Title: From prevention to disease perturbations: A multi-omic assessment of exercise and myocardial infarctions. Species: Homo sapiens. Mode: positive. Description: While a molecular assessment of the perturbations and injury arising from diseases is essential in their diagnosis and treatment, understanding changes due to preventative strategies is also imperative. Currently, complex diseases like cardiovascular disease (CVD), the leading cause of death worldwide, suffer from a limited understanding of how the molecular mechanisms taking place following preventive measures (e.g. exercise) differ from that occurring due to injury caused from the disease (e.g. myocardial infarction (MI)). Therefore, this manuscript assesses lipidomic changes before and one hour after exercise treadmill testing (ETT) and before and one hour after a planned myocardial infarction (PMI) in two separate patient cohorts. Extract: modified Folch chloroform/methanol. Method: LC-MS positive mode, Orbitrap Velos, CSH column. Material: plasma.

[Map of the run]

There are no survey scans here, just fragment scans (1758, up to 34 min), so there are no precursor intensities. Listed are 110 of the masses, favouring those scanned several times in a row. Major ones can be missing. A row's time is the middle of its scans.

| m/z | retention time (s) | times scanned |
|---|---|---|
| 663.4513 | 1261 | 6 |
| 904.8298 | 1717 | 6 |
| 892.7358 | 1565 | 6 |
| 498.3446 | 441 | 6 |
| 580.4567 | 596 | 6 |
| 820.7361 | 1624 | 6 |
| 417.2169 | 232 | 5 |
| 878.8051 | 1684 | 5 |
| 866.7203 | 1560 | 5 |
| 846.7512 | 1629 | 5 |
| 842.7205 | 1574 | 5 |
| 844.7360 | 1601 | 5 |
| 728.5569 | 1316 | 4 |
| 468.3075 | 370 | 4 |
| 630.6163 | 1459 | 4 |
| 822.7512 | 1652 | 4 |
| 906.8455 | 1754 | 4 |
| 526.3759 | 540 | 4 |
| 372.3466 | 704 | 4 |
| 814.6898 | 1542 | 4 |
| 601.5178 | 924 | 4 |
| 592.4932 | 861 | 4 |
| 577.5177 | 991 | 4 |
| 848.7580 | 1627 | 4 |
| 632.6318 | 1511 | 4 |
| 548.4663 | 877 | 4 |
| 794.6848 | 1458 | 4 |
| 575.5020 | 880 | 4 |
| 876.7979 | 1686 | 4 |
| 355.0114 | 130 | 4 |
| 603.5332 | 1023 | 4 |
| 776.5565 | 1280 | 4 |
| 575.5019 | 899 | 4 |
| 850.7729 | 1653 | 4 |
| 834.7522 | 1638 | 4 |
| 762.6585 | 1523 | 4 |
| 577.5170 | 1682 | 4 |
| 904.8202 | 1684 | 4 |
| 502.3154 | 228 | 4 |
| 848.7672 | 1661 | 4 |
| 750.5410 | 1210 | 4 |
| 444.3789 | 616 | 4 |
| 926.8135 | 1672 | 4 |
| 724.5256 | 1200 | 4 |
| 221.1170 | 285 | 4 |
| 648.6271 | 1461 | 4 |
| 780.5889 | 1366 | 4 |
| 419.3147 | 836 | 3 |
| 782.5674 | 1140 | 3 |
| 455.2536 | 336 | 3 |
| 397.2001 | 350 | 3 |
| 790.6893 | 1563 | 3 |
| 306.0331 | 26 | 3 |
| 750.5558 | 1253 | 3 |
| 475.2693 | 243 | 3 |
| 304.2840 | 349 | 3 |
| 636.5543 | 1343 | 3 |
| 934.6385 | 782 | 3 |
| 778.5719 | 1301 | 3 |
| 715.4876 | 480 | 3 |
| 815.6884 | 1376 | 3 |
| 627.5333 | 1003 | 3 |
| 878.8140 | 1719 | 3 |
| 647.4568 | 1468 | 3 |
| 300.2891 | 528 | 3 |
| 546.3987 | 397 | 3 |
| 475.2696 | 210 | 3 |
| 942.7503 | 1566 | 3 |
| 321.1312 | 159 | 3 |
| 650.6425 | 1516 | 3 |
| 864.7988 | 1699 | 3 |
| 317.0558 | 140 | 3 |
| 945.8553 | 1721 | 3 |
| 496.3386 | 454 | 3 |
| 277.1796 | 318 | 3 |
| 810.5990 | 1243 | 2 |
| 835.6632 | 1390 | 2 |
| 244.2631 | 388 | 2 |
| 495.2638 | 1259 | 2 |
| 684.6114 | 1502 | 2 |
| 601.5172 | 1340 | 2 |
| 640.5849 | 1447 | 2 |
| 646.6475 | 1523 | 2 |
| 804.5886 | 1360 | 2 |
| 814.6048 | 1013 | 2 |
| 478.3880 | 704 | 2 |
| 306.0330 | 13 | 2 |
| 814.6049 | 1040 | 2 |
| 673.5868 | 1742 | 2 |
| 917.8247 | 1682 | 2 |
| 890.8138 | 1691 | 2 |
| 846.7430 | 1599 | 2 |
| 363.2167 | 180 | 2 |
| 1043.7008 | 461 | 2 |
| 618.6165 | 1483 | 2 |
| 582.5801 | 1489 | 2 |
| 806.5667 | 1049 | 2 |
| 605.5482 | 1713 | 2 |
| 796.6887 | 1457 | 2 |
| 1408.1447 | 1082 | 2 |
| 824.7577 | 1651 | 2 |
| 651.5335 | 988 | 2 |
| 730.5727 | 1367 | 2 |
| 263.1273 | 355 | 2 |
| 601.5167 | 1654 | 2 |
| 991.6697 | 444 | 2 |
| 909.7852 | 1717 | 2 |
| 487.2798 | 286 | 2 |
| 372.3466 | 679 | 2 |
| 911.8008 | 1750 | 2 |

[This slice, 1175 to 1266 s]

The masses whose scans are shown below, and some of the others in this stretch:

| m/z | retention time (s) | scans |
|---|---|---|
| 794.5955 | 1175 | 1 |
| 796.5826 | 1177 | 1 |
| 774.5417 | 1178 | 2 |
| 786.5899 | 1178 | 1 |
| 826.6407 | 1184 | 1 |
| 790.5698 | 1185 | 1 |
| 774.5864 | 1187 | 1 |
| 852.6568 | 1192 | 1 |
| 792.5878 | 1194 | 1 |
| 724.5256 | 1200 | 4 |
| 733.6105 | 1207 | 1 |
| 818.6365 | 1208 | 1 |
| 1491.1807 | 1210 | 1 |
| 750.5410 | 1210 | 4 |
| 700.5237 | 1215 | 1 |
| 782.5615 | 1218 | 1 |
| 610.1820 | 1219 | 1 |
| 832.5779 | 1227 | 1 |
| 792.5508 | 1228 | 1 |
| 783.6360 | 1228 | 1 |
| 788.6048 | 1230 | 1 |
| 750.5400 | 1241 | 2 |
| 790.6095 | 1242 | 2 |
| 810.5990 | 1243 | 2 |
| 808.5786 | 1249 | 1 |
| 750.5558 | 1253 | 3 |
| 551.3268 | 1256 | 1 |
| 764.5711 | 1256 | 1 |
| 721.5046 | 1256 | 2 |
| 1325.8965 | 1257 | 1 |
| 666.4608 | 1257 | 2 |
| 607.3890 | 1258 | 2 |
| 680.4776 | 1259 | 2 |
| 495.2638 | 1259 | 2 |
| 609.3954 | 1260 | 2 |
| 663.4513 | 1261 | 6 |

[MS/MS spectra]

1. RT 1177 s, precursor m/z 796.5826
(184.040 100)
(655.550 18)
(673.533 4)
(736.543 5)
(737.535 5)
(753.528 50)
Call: Ion C45H83NO8P+, likely [M+H]+ of C45H82NO8P; structure open. (p = 0.84).
Peak formulas, by exact mass: 753.528: C42H76NO8P+•; 673.533: C42H74O4P+; 184.040: C11H6NO2+

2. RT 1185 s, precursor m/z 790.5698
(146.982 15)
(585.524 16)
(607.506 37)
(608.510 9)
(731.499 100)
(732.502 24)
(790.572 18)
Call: Ion C44H82NNaO7P+, likely [M+Na]+ of C44H82NO7P; structure open. (p = 0.73). Likely class: Glycerophospholipids.
Peak formulas, by exact mass: 790.572: C44H82NNaO7P+ (precursor); 731.499: C41H73NaO7P+; 585.524: C39H69O3+; 146.982: C2H5NaO4P+

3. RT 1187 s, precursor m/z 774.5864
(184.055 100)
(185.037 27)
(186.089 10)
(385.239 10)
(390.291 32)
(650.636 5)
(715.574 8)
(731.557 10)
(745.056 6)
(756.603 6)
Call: Tentative composition C46H80NO8+. A better scan would help confirm this. Some main peaks are unassigned, so the spectrum may be mixed.

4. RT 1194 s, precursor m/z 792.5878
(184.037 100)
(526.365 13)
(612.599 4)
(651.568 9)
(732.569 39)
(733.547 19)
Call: Tentative composition C46H83NO7P+. (p = 0.67).
Peak formulas, by exact mass: 732.569: C44H79NO5P+; 526.365: C29H53NO5P+; 184.037: C4H11NO5P+

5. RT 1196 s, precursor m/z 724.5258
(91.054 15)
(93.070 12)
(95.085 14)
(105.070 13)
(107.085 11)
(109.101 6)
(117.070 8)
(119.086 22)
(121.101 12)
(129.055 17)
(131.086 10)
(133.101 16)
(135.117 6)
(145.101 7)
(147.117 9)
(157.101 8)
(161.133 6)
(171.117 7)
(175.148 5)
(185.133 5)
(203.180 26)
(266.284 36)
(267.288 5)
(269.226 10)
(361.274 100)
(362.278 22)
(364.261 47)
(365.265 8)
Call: Ion formula C41H75NO7P+; adduct and structure open. (p = 1.00).
Peak formulas, by exact mass: 364.261: C18H39NO4P+; 361.274: C23H37O3+; 269.226: C20H29+; 266.284: C18H36N+; 203.180: C15H23+; 185.133: C14H17+; 175.148: C13H19+; 171.117: C13H15+; 161.133: C12H17+; 157.101: C12H13+; 147.117: C11H15+; 145.101: C11H13+; 135.117: C10H15+; 133.101: C10H13+; 131.086: C10H11+; 129.055: C6H9O3+; 121.101: C9H13+; 119.086: C9H11+; 117.070: C9H9+; 109.101: C8H13+; 107.085: C8H11+; 105.070: C8H9+; 95.085: C7H11+; 93.070: C7H9+; 91.054: C7H7+

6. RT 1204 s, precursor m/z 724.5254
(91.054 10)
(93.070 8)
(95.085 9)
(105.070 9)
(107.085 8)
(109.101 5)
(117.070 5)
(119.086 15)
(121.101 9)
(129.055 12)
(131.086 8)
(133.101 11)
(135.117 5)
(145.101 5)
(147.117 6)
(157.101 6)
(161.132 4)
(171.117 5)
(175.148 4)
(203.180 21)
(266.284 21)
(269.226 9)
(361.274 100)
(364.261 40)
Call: Ion formula C41H75NO7P+; adduct and structure open. (p = 1.00).
Peak formulas, by exact mass: 364.261: C18H39NO4P+; 361.274: C23H37O3+; 269.226: C20H29+; 266.284: C18H36N+; 203.180: C15H23+; 175.148: C13H19+; 171.117: C13H15+; 161.132: C12H17+; 157.101: C12H13+; 147.117: C11H15+; 145.101: C11H13+; 135.117: C10H15+; 133.101: C10H13+; 131.086: C10H11+; 129.055: C6H9O3+; 121.101: C9H13+; 119.086: C9H11+; 117.070: C9H9+; 109.101: C8H13+; 107.085: C8H11+; 105.070: C8H9+; 95.085: C7H11+; 93.070: C7H9+; 91.054: C7H7+

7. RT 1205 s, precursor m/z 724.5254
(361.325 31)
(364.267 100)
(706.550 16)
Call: Tentative composition C41H75NO7P+.

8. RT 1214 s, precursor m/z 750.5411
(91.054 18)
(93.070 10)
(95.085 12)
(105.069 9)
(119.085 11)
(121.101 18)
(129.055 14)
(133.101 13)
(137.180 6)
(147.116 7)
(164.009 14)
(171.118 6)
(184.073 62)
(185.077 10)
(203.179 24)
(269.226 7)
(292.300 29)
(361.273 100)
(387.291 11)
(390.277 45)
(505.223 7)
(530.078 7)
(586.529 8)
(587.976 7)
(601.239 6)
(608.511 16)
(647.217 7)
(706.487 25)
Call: Ion formula C43H77NO7P+; adduct and structure open. (p = 1.00).
Peak formulas, by exact mass: 390.277: C20H41NO4P+; 387.291: C28H37N+•; 361.273: C23H37O3+; 292.300: C20H38N+; 269.226: C20H29+; 203.179: C15H23+; 184.073: C5H15NO4P+; 147.116: C11H15+; 133.101: C10H13+; 129.055: C6H9O3+; 121.101: C9H13+; 119.085: C9H11+; 105.069: C8H9+; 95.085: C7H11+; 93.070: C7H9+; 91.054: C7H7+

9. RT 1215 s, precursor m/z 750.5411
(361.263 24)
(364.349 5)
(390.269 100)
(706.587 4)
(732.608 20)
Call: Ion formula C43H77NO7P+; adduct and structure open. (p = 0.93)

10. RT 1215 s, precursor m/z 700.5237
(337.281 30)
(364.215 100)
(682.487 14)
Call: Tentative composition C39H75NO7P+. A better scan would help confirm this. (p = 0.76).
Peak formulas, by exact mass: 364.215: C21H33O3P+•

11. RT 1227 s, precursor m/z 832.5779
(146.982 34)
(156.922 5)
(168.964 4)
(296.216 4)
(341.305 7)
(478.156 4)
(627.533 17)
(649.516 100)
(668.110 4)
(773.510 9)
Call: Ion formula C46H84NNaO8P+; adduct and structure open. (p = 0.91).
Peak formulas, by exact mass: 773.510: C43H75NaO8P+; 341.305: C21H41O3+; 146.982: C2H5NaO4P+

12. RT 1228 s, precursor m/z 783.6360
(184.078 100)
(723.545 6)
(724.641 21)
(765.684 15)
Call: Tentative composition C45H88N2O6P+. Some main peaks are unassigned, so the spectrum may be mixed.

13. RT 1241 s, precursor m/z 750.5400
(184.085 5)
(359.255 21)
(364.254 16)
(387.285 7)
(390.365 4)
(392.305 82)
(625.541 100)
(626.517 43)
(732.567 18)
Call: Tentative composition C43H77NO7P+.

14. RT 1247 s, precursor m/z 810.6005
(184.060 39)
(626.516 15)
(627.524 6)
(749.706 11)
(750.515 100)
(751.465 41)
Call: Tentative composition C46H85NO8P+. A better scan would help confirm this.

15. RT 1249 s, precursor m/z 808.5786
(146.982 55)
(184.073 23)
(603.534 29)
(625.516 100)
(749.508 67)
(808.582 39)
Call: Tentative composition C44H84NNaO8P+. (p = 0.64).
Peak formulas, by exact mass: 808.582: C44H84NNaO8P+ (precursor); 749.508: C41H75NaO8P+; 603.534: C39H71O4+; 146.982: C2H5NaO4P+

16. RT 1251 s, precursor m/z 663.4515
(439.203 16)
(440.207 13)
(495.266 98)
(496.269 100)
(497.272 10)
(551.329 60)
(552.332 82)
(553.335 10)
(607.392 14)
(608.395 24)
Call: Neutral formula C42H63O4P ([M+H]+); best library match Tris(2,4-di-tert-butylphenyl)phosphate, SMILES CC(C)(C)c1ccc(OP(=O)(Oc2ccc(C(C)(C)C)cc2C(C)(C)C)Oc2ccc(C(C)(C)C)cc2C(C)(C)C)c(C(C)(C)C)c1.
Peak formulas, by exact mass: 607.392: C38H56O4P+; 551.329: C34H48O4P+; 495.266: C30H40O4P+; 439.203: C26H32O4P+

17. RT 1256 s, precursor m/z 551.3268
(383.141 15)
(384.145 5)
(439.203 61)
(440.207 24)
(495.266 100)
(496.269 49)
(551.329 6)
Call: Ion C34H48O4P+, likely [M+H]+ of C34H47O4P; structure open. (p = 0.72).
Chance of each structure for C34H47O4P [M+H]+: 28% bis(2,4-ditert-butylphenyl) phenyl phosphate, CC(C)(C)c1ccc(OP(=O)(Oc2ccccc2)Oc2ccc(C(C)(C)C)cc2C(C)(C)C)c(C(C)(C)C)c1; 3% CC(C)(C)c1ccc(OP(=O)(Oc2ccc(C(C)(C)C)cc2)Oc2ccc(C(C)(C)C)cc2C(C)(C)C)cc1 (in silico); 69% none of these
Peak formulas, by exact mass: 551.329: C34H48O4P+ (precursor); 495.266: C30H40O4P+; 439.203: C26H32O4P+; 383.141: C22H24O4P+

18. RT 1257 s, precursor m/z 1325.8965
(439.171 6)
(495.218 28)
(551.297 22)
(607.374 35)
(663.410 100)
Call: Tentative composition C84H127O8P2+. Another ion of the same compound would help confirm this. Some main peaks are unassigned, so the spectrum may be mixed.

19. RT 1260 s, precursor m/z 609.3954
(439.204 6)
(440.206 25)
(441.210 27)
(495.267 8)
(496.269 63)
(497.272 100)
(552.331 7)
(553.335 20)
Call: Tentative composition C38H56O4P+. What was isolated is the M+2 isotope of that ion.

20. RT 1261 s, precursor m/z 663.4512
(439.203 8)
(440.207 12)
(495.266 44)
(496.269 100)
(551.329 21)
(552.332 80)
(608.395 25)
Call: Likely Tris(2,4-di-tert-butylphenyl)phosphate, CC(C)(C)c1ccc(OP(=O)(Oc2ccc(C(C)(C)C)cc2C(C)(C)C)Oc2ccc(C(C)(C)C)cc2C(C)(C)C)c(C(C)(C)C)c1 (C42H63O4P, [M+H]+).

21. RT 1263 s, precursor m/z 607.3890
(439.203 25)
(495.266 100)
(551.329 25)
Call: Ion C38H56O4P+, likely [M+H]+ of C38H55O4P; structure open. (p = 0.88).
Chance of each structure for C38H55O4P [M+H]+: 16% CC(C)(C)c1ccc(OP(=O)(Oc2ccc(C(C)(C)C)cc2C(C)(C)C)Oc2ccc(C(C)(C)C)cc2C(C)(C)C)cc1 (in silico); 4% (2-tert-butylphenyl) bis(2,4-ditert-butylphenyl) phosphate, CC(C)(C)c1ccc(OP(=O)(Oc2ccccc2C(C)(C)C)Oc2ccc(C(C)(C)C)cc2C(C)(C)C)c(C(C)(C)C)c1; 80% none of these
Peak formulas, by exact mass: 551.329: C34H48O4P+; 495.266: C30H40O4P+; 439.203: C26H32O4P+

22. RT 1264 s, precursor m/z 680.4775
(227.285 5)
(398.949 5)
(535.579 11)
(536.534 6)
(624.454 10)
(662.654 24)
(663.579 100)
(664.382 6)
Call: Tentative composition C42H67NO4P+. Another ion of the same compound would help confirm this. Some main peaks are unassigned, so the spectrum may be mixed.

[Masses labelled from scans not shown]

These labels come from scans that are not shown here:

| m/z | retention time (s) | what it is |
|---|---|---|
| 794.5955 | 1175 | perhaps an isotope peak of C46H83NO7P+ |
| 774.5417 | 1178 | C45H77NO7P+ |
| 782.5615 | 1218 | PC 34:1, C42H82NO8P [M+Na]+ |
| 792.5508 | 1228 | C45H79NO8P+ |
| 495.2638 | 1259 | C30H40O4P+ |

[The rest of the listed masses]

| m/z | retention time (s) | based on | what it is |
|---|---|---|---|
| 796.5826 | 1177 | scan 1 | probably C45H82NO8P [M+H]+ |
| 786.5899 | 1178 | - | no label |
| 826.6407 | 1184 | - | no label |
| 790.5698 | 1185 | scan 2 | probably C44H82NO7P [M+Na]+ |
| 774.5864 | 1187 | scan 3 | tentatively C46H80NO8+ (the spectrum may be mixed) |
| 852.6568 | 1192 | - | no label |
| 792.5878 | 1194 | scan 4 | tentatively C46H83NO7P+ |
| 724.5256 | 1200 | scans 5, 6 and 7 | C41H75NO7P+ |
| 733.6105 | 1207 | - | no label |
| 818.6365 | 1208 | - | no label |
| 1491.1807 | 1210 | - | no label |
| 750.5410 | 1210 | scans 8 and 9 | C43H77NO7P+ |
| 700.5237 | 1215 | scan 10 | tentatively C39H75NO7P+ |
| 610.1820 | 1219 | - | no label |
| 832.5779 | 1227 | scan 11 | C46H84NNaO8P+ |
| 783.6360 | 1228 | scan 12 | tentatively C45H88N2O6P+ (the spectrum may be mixed) |
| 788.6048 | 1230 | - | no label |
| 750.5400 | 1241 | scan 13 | tentatively C43H77NO7P+ |
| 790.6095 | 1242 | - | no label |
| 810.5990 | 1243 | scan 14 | tentatively C46H85NO8P+ |
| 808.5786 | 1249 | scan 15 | tentatively C44H84NNaO8P+ |
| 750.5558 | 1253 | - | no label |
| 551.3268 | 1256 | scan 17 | probably C34H47O4P [M+H]+ |
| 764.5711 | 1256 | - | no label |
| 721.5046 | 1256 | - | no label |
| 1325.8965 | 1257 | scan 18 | tentatively C84H127O8P2+ (the spectrum may be mixed) |
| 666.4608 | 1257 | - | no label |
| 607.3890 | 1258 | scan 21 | probably C38H55O4P [M+H]+ |
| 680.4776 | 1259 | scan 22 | tentatively C42H67NO4P+ (the spectrum may be mixed) |
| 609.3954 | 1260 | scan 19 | perhaps an isotope peak of C38H56O4P+ |
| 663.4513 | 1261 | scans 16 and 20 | putatively Tris(2,4-di-tert-butylphenyl)phosphate, C42H63O4P [M+H]+, usually a lab contaminant |